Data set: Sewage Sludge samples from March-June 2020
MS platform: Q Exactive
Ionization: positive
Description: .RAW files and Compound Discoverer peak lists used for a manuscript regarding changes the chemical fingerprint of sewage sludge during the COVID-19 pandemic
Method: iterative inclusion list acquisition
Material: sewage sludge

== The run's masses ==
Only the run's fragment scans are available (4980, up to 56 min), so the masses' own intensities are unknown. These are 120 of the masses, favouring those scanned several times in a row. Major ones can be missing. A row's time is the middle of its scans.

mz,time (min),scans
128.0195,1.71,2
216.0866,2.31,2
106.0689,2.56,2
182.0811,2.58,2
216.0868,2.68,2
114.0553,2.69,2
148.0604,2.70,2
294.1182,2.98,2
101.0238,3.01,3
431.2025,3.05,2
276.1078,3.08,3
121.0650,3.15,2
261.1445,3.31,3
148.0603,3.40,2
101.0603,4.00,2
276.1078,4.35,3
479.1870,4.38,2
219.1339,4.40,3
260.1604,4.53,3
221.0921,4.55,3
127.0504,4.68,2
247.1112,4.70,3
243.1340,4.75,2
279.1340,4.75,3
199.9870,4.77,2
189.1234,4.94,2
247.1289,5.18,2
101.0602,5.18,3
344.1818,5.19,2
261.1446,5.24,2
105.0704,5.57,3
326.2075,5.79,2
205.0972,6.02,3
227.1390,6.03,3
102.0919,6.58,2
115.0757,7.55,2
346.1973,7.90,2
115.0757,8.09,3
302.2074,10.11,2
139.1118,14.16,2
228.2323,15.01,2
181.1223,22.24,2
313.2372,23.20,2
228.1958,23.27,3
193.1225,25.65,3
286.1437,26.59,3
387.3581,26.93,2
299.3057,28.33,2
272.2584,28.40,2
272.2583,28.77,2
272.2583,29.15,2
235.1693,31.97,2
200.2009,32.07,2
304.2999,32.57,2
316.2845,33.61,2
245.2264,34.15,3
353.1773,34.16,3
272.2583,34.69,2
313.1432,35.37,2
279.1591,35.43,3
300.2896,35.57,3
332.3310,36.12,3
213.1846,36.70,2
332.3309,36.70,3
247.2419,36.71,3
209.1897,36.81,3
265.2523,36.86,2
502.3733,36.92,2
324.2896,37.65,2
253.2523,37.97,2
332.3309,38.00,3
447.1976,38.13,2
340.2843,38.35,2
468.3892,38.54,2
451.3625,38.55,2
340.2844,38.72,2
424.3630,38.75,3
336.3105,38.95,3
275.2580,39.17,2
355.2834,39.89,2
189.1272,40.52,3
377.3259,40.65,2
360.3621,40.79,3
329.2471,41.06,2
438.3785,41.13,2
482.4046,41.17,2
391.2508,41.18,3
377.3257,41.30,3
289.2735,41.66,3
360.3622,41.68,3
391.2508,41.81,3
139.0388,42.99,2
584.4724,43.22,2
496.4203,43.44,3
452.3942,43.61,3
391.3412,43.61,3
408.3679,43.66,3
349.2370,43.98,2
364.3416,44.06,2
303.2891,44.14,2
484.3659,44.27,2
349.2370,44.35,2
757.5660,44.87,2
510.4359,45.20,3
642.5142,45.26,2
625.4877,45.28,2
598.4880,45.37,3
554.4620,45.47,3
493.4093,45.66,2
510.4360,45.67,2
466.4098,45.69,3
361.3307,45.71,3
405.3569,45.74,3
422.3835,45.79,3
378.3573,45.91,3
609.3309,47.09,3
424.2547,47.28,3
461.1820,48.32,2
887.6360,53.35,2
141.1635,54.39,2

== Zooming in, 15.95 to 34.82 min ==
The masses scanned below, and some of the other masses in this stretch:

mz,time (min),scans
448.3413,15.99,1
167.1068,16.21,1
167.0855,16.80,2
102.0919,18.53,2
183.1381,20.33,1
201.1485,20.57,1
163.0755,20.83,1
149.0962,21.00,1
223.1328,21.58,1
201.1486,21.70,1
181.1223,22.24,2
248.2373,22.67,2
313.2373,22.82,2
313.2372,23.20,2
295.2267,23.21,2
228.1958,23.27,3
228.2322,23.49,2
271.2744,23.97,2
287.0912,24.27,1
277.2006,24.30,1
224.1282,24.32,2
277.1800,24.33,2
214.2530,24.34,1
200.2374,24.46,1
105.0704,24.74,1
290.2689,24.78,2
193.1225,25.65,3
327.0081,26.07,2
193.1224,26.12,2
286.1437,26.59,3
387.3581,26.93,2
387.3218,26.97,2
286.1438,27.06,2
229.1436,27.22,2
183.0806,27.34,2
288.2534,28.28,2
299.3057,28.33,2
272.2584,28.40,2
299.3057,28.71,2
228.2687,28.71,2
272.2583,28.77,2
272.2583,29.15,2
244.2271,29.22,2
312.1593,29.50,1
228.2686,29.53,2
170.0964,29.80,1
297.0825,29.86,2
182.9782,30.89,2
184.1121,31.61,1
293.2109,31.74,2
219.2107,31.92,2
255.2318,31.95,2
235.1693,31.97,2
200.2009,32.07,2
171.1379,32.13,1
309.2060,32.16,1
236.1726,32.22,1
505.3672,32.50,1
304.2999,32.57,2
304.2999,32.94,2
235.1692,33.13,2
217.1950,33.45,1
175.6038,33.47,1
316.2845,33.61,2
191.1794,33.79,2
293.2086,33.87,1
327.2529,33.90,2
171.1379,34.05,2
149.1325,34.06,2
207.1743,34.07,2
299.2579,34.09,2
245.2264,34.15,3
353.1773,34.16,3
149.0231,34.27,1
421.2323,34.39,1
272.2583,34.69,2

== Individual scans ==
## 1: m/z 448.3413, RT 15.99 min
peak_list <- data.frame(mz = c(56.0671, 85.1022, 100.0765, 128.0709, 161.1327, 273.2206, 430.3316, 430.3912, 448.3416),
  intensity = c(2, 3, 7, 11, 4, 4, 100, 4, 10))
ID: The ion is C27H46NO4+.

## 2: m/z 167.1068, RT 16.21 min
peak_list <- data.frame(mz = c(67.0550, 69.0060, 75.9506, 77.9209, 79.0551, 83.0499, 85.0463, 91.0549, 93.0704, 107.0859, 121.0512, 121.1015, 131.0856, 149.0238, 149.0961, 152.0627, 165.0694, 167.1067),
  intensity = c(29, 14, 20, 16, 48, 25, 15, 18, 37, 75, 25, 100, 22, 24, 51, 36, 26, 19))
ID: Likely formula C10H14O2 ([M+H]+, ion C10H15O2+). Confidence 0.81.
Chance of each structure for C10H14O2 [M+H]+: 6-Pentyl-2H-pyran-2-one, CCCCCc1cccc(=O)o1 (11%) | Isochaminic acid, CC1(C)C2C=C(C(=O)O)CCC21 (10%) | C=C1C(=O)OC2(C)CCCCC12 (5%) | other (74%)
Peaks: 67.0550 C5H7+ (loss of C5H8O2) | 79.0551 C6H7+ (loss of C4H8O2) | 83.0499 C5H7O+ (loss of C5H8O) | 91.0549 C7H7+ (loss of C3H8O2) | 93.0704 C7H9+ (loss of C3H6O2) | 107.0859 C8H11+ (loss of C2H4O2) | 121.1015 C9H13+ (loss of CH2O2) | 131.0856 C10H11+ (loss of 2 H2O) | 149.0961 C10H13O+ (loss of H2O) | 167.1067 precursor

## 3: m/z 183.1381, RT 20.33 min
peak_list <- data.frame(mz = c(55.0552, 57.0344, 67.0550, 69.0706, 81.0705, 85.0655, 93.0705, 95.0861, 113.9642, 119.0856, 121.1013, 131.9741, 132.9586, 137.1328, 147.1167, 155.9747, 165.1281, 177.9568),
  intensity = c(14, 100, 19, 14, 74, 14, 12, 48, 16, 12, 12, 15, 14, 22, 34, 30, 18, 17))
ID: The ion is C11H19O2+. Confidence 1.00.
Peaks: 55.0552 C4H7+ (loss of C7H12O2) | 57.0344 C3H5O+ (loss of C8H14O) | 67.0550 C5H7+ (loss of C6H12O2) | 69.0706 C5H9+ (loss of C6H10O2) | 81.0705 C6H9+ (loss of C5H10O2) | 85.0655 C5H9O+ (loss of C6H10O) | 93.0705 C7H9+ (loss of C4H10O2) | 95.0861 C7H11+ (loss of C4H8O2) | 119.0856 C9H11+ | 121.1013 C9H13+ (loss of C2H6O2) | 137.1328 C10H17+ (loss of CH2O2) | 147.1167 C11H15+ (loss of 2 H2O) | 165.1281 C11H17O+ (loss of H2O)

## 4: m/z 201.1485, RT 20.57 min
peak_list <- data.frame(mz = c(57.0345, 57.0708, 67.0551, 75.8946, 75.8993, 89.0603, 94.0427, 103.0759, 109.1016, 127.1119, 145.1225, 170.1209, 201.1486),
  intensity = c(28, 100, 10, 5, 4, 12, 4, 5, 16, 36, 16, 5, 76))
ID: The ion is C11H21O3+. Confidence 1.00.
Peaks: 57.0345 C3H5O+ (loss of C8H16O2) | 57.0708 C4H9+ (loss of C7H12O3) | 67.0551 C5H7+ (loss of C6H14O3) | 103.0759 C5H11O2+ (loss of C6H10O) | 109.1016 C8H13+ (loss of C3H8O3) | 127.1119 C8H15O+ (loss of C3H6O2) | 145.1225 C8H17O2+ (loss of C3H4O) | 201.1486 precursor

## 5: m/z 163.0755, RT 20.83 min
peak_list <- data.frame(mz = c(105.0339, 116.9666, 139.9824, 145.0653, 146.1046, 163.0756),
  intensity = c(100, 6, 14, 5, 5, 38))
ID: The ion is C10H11O2+. Confidence 1.00.
Chance of each structure for C10H10O2 [M+H]+: Allyl benzoate, C=CCOC(=O)c1ccccc1 (30%) | Benzoylacetone, CC(=O)CC(=O)c1ccccc1 (17%) | other (53%)
Peaks: 105.0339 C7H5O+ (loss of C3H6O) | 145.0653 C10H9O+ (loss of H2O) | 163.0756 precursor

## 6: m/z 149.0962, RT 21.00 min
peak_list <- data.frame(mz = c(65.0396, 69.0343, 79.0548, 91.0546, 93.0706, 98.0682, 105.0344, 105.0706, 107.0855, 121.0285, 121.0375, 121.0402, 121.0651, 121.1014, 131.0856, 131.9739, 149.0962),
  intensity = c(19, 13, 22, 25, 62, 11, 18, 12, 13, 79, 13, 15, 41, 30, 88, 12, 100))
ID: The ion is C10H13O+. Confidence 1.00.
Peaks: 65.0396 C5H5+ (loss of C5H8O) | 69.0343 C4H5O+ (loss of C6H8) | 79.0548 C6H7+ (loss of C4H6O) | 91.0546 C7H7+ (loss of C3H6O) | 93.0706 C7H9+ (loss of C3H4O) | 105.0344 C7H5O+ (loss of C3H8) | 105.0706 C8H9+ (loss of C2H4O) | 107.0855 C8H11+ (loss of C2H2O) | 121.0651 C8H9O+ (loss of C2H4) | 121.1014 C9H13+ (loss of CO) | 131.0856 C10H11+ (loss of H2O) | 149.0962 precursor

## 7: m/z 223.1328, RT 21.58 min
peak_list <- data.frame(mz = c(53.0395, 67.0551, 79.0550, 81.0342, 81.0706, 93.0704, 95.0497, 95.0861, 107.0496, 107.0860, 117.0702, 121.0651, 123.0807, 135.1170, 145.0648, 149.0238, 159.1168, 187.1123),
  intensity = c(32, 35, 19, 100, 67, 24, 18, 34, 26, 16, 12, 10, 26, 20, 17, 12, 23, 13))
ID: The ion is C13H19O3+. Confidence 1.00.
Peaks: 53.0395 C4H5+ (loss of C9H14O3) | 67.0551 C5H7+ (loss of C8H12O3) | 79.0550 C6H7+ (loss of C7H12O3) | 81.0342 C5H5O+ (loss of C8H14O2) | 81.0706 C6H9+ (loss of C7H10O3) | 93.0704 C7H9+ (loss of C6H10O3) | 95.0497 C6H7O+ (loss of C7H12O2) | 95.0861 C7H11+ (loss of C6H8O3) | 107.0496 C7H7O+ (loss of C6H12O2) | 107.0860 C8H11+ (loss of C5H8O3) | 117.0702 C9H9+ (loss of C4H10O3) | 121.0651 C8H9O+ (loss of C5H10O2) | 123.0807 C8H11O+ (loss of C5H8O2) | 135.1170 C10H15+ (loss of C3H4O3) | 145.0648 C10H9O+ | 159.1168 C12H15+ (loss of CH2O2 + H2O) | 187.1123 C13H15O+ (loss of 2 H2O)

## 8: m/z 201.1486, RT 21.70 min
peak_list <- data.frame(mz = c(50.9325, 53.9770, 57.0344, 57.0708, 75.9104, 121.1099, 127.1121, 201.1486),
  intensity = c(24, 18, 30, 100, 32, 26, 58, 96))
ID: The ion is C11H21O3+. Confidence 1.00.
Peaks: 57.0344 C3H5O+ (loss of C8H16O2) | 57.0708 C4H9+ (loss of C7H12O3) | 127.1121 C8H15O+ (loss of C3H6O2) | 201.1486 precursor

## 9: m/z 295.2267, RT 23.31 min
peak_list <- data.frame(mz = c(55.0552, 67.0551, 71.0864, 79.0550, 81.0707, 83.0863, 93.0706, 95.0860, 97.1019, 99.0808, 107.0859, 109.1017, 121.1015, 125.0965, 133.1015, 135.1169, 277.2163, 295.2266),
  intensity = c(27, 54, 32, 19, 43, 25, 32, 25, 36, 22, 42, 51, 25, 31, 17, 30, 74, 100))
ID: The ion is C18H31O3+. Confidence 1.00.
Peaks: 55.0552 C4H7+ | 67.0551 C5H7+ | 71.0864 C5H11+ | 79.0550 C6H7+ | 81.0707 C6H9+ | 83.0863 C6H11+ | 93.0706 C7H9+ | 95.0860 C7H11+ | 97.1019 C7H13+ (loss of C11H18O3) | 99.0808 C6H11O+ (loss of C12H20O2) | 107.0859 C8H11+ (loss of C10H20O3) | 109.1017 C8H13+ (loss of C10H18O3) | 121.1015 C9H13+ (loss of C9H18O3) | 125.0965 C8H13O+ (loss of C10H18O2) | 133.1015 C10H13+ (loss of C8H18O3) | 135.1169 C10H15+ (loss of C8H16O3) | 277.2163 C18H29O2+ (loss of H2O) | 295.2266 precursor

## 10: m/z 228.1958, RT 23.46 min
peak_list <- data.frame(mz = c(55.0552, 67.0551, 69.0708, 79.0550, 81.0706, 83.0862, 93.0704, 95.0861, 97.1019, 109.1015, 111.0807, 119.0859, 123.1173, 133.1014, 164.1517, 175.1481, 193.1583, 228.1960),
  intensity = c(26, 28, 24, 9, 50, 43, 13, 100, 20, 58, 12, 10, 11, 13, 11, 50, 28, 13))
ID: The ion is C13H26NO2+. Confidence 1.00. Class: Fatty Acyls.
Peaks: 55.0552 C4H7+ (loss of C9H19NO2) | 67.0551 C5H7+ (loss of C8H19NO2) | 69.0708 C5H9+ (loss of C8H17NO2) | 79.0550 C6H7+ | 81.0706 C6H9+ (loss of C7H17NO2) | 83.0862 C6H11+ (loss of C7H15NO2) | 93.0704 C7H9+ | 95.0861 C7H11+ (loss of C6H15NO2) | 97.1019 C7H13+ (loss of C6H13NO2) | 109.1015 C8H13+ (loss of C5H13NO2) | 111.0807 C7H11O+ (loss of C6H15NO) | 119.0859 C9H11+ | 123.1173 C9H15+ (loss of C4H11NO2) | 133.1014 C10H13+ | 175.1481 C13H19+ (loss of 2 H2O + NH3) | 228.1960 precursor

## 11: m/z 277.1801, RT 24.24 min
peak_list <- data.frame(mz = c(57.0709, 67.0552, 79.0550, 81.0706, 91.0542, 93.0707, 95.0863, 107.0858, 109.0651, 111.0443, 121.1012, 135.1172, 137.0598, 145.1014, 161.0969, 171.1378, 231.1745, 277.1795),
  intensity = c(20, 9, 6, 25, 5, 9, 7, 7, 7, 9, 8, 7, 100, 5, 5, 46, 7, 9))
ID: The ion is C17H25O3+. Confidence 0.99.
Peaks: 57.0709 C4H9+ | 67.0552 C5H7+ | 79.0550 C6H7+ (loss of C11H18O3) | 81.0706 C6H9+ (loss of C11H16O3) | 91.0542 C7H7+ (loss of C10H18O3) | 93.0707 C7H9+ (loss of C10H16O3) | 95.0863 C7H11+ (loss of C10H14O3) | 107.0858 C8H11+ (loss of C9H14O3) | 109.0651 C7H9O+ (loss of C10H16O2) | 111.0443 C6H7O2+ (loss of C11H18O) | 121.1012 C9H13+ (loss of C8H12O3) | 135.1172 C10H15+ (loss of C7H10O3) | 137.0598 C8H9O2+ (loss of C9H16O) | 145.1014 C11H13+ (loss of C6H12O3) | 161.0969 C11H13O+ (loss of C6H12O2) | 171.1378 C10H19O2+ (loss of C7H6O) | 231.1745 C16H23O+ (loss of CH2O2) | 277.1795 precursor

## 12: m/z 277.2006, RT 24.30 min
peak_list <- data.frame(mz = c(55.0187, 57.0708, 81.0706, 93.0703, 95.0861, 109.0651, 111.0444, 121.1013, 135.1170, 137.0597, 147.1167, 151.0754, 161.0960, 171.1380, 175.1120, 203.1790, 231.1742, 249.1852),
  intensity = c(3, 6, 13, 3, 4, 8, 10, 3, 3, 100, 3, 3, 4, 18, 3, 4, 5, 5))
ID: Likely formula C14H28O5 ([M+H]+, ion C14H29O5+). Confidence 0.97.
Peaks: 57.0708 C4H9+ | 81.0706 C6H9+ | 109.0651 C7H9O+ | 111.0444 C6H7O2+ | 137.0597 C8H9O2+ | 171.1380 C10H19O2+ (loss of C4H10O3)

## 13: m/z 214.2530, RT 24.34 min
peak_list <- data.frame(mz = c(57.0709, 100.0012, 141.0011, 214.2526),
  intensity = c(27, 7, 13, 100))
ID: The ion is C14H32N+. Confidence 0.99. Class: Organonitrogen compounds.
Peaks: 57.0709 C4H9+ (loss of C10H23N) | 214.2526 precursor

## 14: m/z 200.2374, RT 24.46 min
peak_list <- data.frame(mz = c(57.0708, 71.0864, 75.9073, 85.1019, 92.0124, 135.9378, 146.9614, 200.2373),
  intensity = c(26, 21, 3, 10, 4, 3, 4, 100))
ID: The ion is C13H30N+. Confidence 1.00. Class: Organonitrogen compounds.
Peaks: 57.0708 C4H9+ (loss of C9H21N) | 71.0864 C5H11+ (loss of C8H19N) | 85.1019 C6H13+ (loss of C7H17N) | 200.2373 precursor

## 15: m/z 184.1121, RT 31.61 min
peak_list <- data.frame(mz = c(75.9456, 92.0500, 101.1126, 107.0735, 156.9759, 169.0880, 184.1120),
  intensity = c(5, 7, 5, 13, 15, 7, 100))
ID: Likely formula C13H13N ([M+H]+, ion C13H14N+).

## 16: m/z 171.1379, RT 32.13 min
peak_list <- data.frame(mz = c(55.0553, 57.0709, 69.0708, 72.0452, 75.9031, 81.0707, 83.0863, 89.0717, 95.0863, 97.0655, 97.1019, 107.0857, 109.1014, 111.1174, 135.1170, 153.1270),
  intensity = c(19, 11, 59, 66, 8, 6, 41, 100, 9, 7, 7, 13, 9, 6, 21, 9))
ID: Likely formula C10H18O2 ([M+H]+, ion C10H19O2+).

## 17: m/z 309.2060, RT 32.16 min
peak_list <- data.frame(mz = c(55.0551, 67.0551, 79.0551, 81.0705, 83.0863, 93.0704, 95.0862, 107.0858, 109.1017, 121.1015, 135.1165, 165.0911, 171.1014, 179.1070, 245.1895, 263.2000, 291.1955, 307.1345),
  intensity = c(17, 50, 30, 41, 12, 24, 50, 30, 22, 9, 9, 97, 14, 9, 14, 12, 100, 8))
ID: The ion is C18H29O4+. Confidence 0.99.
Peaks: 55.0551 C4H7+ | 67.0551 C5H7+ | 79.0551 C6H7+ | 81.0705 C6H9+ | 83.0863 C6H11+ | 93.0704 C7H9+ | 95.0862 C7H11+ | 107.0858 C8H11+ | 109.1017 C8H13+ | 121.1015 C9H13+ (loss of C9H16O4) | 135.1165 C10H15+ (loss of C8H14O4) | 165.0911 C10H13O2+ (loss of C8H16O2) | 171.1014 C9H15O3+ (loss of C9H14O) | 179.1070 C11H15O2+ (loss of C7H14O2)

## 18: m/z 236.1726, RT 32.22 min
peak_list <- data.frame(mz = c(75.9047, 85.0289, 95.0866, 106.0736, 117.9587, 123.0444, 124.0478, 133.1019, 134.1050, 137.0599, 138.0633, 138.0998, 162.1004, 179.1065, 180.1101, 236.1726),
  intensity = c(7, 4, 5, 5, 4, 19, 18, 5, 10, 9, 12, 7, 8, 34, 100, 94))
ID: The ion is C15H23O2+. The selected precursor is its M+1 isotope peak.

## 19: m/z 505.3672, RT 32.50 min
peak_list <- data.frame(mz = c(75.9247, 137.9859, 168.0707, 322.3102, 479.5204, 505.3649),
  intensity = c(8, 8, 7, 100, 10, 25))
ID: Ion formula probably C26H53N2O5S+.

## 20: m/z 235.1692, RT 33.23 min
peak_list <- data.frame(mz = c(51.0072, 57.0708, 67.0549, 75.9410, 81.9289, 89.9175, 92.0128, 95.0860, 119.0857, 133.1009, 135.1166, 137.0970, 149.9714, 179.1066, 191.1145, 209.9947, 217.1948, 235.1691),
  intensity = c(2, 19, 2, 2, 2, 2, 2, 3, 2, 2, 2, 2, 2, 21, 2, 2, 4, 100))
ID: [M+H]+ of C15H22O2, probably 3,5-Ditert-butyl-4-hydroxybenzaldehyde, CC(C)(C)c1cc(C=O)cc(C(C)(C)C)c1O. Confidence 0.81.
Chance of each structure for C15H22O2 [M+H]+: 3,5-Ditert-butyl-4-hydroxybenzaldehyde, CC(C)(C)c1cc(C=O)cc(C(C)(C)C)c1O (81%) | 3,5-Di-tert-butylsalicylaldehyde, CC(C)(C)c1cc(C=O)c(O)c(C(C)(C)C)c1 (6%) | other (13%)
Peaks: 57.0708 C4H9+ (*C(C)(C)C) | 67.0549 C5H7+ (loss of C10H16O2) | 95.0860 C7H11+ (loss of C8H12O2) | 119.0857 C9H11+ (loss of C6H12O2) | 133.1009 C10H13+ (loss of C5H10O2) | 135.1166 C10H15+ (loss of C5H8O2) | 137.0970 C9H13O+ (loss of C6H10O) | 179.1066 C11H15O2+ (*c1cc(C=O)cc(C(C)(C)C)c1O) | 235.1691 precursor

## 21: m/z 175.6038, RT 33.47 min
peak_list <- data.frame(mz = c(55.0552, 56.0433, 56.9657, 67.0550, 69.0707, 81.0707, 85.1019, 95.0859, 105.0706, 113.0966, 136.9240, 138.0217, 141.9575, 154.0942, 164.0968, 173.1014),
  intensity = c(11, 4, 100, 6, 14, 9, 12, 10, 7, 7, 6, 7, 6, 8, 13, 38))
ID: No formula scored well. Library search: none.

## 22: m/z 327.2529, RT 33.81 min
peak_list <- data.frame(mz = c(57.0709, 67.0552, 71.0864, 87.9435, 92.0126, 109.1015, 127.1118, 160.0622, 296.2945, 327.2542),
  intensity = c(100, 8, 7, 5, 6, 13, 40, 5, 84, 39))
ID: Ion formula probably C19H35O4+.
Peaks: 57.0709 C4H9+ | 67.0552 C5H7+ | 71.0864 C5H11+ | 109.1015 C8H13+ | 127.1118 C8H15O+ | 327.2542 precursor

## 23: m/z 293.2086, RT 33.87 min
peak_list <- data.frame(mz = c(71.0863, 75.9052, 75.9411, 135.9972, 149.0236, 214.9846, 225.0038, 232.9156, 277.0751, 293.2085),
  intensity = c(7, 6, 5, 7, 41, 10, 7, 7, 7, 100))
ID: The ion is C16H30NaO3+. Another ion of the same compound would help confirm this.

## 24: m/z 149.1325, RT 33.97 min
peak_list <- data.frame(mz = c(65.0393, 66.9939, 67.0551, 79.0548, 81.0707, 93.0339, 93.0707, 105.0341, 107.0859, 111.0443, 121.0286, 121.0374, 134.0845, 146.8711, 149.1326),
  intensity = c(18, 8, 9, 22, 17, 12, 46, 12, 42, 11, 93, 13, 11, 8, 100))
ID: Ion formula probably C11H17+. May be an in-source fragment.

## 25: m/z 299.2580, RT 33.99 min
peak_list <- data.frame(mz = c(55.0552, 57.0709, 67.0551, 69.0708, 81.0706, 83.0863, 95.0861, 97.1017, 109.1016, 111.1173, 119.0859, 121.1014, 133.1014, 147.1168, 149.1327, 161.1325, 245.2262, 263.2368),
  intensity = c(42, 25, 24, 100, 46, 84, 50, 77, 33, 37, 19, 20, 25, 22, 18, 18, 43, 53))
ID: Likely formula C18H34O3 ([M+H]+, ion C18H35O3+). Confidence 0.77.
Chance of each structure for C18H34O3 [M+H]+: FA 18:1+1O, CCCCCCCCC1OC1CCCCCCCC(=O)O (30%) | 10-Oxooctadecanoic acid, CCCCCCCCC(=O)CCCCCCCCC(=O)O (5%) | 12-Oxooctadecanoic acid, CCCCCCC(=O)CCCCCCCCCCC(=O)O (4%) | other (61%)
Peaks: 55.0552 C4H7+ | 57.0709 C4H9+ | 67.0551 C5H7+ | 69.0708 C5H9+ | 81.0706 C6H9+ | 83.0863 C6H11+ | 95.0861 C7H11+ | 97.1017 C7H13+ | 109.1016 C8H13+ (loss of C10H22O3) | 111.1173 C8H15+ (loss of C10H20O3) | 119.0859 C9H11+ | 121.1014 C9H13+ | 133.1014 C10H13+ | 147.1168 C11H15+ | 149.1327 C11H17+ | 161.1325 C12H17+

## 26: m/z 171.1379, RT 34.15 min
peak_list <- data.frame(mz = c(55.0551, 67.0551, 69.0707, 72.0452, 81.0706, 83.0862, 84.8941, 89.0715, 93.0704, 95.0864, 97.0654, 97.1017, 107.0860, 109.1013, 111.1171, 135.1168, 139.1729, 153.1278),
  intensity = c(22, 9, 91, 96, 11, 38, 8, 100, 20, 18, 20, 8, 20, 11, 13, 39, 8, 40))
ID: Likely formula C10H18O2 ([M+H]+, ion C10H19O2+). Confidence 0.97.
Chance of each structure for C10H18O2 [M+H]+: 3-hexenyl butyrate, CCC=CCCOC(=O)CCC (24%) | delta-Decalactone, CCCCCC1CCCC(=O)O1 (10%) | Citronellic acid, CC(C)=CCCC(C)CC(=O)O (6%) | 3Z-Hexenyl isobutyrate, CCC=CCCOC(=O)C(C)C (4%) | other (56%)
Peaks: 55.0551 C4H7+ (loss of C6H12O2) | 67.0551 C5H7+ (loss of C5H12O2) | 69.0707 C5H9+ (loss of C5H10O2) | 81.0706 C6H9+ (loss of C4H10O2) | 83.0862 C6H11+ (loss of C4H8O2) | 93.0704 C7H9+ | 95.0864 C7H11+ (loss of C3H8O2) | 97.0654 C6H9O+ (loss of C4H10O) | 97.1017 C7H13+ (loss of C3H6O2) | 107.0860 C8H11+ | 109.1013 C8H13+ (loss of C2H6O2) | 111.1171 C8H15+ (loss of C2H4O2) | 135.1168 C10H15+ (loss of 2 H2O) | 153.1278 C10H17O+ (loss of H2O)

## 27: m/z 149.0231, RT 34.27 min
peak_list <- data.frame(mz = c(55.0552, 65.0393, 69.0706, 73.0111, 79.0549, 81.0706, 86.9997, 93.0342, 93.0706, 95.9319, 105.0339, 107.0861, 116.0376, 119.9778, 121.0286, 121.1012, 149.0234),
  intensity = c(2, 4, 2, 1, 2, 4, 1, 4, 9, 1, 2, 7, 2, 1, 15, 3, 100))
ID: The ion is C8H5O3+. May be an in-source fragment.

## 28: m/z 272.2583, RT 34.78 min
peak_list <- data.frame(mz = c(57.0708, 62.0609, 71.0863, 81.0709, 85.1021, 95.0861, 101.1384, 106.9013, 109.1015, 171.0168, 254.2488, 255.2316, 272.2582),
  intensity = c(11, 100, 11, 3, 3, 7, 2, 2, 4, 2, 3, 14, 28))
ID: Likely Myristoyl Ethanolamide, CCCCCCCCCCCCCC(=O)NCCO or a close isomer (C16H33NO2, [M+H]+). Confidence 0.76. Class: Organonitrogen compounds.
Peaks: 57.0708 C4H9+ | 62.0609 C2H8NO+ | 71.0863 C5H11+ | 95.0861 C7H11+ | 272.2582 precursor

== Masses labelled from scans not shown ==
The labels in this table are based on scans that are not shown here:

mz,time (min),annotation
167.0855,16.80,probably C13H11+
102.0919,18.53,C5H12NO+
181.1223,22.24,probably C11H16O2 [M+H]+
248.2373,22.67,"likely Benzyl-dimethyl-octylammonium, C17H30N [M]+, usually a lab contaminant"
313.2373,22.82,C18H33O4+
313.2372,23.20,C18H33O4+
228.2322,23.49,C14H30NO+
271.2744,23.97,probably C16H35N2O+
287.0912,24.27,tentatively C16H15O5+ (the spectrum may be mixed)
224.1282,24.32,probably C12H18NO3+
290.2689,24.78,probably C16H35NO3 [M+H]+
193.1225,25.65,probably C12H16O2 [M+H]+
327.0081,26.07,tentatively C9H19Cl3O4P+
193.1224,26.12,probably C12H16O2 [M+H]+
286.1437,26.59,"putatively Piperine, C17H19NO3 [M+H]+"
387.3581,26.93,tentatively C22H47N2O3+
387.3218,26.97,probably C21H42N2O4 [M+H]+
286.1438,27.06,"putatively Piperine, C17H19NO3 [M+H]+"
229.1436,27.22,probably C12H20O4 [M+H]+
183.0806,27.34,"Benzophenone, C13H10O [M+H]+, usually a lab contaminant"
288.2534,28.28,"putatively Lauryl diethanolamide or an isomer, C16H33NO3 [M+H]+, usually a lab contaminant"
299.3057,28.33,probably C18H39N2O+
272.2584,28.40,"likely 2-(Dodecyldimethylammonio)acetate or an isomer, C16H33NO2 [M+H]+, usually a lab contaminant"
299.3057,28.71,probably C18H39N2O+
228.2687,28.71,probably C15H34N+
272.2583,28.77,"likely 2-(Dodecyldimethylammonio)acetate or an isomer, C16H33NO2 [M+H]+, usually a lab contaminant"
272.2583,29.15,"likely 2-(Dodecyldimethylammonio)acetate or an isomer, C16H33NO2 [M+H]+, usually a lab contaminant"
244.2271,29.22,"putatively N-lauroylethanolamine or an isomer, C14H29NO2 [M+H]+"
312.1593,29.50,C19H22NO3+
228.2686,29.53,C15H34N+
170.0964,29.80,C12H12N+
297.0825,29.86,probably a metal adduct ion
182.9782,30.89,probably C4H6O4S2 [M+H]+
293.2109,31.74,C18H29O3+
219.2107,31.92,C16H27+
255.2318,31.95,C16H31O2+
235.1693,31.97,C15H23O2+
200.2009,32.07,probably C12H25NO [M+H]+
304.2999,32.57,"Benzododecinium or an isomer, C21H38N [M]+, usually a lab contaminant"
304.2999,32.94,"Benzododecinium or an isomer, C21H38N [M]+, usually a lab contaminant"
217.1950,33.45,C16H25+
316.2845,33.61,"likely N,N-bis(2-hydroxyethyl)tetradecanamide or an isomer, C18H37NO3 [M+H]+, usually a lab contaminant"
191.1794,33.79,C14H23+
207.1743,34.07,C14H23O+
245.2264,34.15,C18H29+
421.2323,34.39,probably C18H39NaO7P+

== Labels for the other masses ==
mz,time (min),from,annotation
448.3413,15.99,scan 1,probably C27H46NO4+
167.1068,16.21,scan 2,probably C10H14O2 [M+H]+
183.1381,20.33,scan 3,C11H19O2+
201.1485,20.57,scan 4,C11H21O3+
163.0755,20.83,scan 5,C10H11O2+
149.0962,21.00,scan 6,C10H13O+
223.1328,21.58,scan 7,C13H19O3+
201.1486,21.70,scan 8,C11H21O3+
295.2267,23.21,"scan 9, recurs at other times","C18H31O3+ (perhaps background, or a peak's tail)"
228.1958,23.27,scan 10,C13H26NO2+
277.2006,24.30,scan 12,probably C14H28O5 [M+H]+
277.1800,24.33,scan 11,C17H25O3+
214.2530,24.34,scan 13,C14H32N+
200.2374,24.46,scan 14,C13H30N+
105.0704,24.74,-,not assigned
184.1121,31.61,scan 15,probably C13H13N [M+H]+
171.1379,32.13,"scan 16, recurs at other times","probably C10H18O2 [M+H]+ (perhaps background, or a peak's tail)"
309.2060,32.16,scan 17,C18H29O4+
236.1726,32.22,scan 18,perhaps an isotope peak of C15H23O2+
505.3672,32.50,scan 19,tentatively C26H53N2O5S+
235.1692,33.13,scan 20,"likely 3,5-Ditert-butyl-4-hydroxybenzaldehyde, C15H22O2 [M+H]+, usually a lab contaminant"
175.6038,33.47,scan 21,not assigned
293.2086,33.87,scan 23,probably C16H30NaO3+
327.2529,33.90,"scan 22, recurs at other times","tentatively C19H35O4+ (perhaps background, or a peak's tail)"
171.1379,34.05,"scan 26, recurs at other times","probably C10H18O2 [M+H]+ (perhaps background, or a peak's tail)"
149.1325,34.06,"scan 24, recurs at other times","tentatively C11H17+ (perhaps background, or a peak's tail)"
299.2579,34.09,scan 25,probably C18H34O3 [M+H]+
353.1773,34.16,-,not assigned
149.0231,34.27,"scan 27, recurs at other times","probably C8H5O3+ (perhaps background, or a peak's tail)"
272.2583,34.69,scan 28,"likely Myristoyl Ethanolamide or an isomer, C16H33NO2 [M+H]+"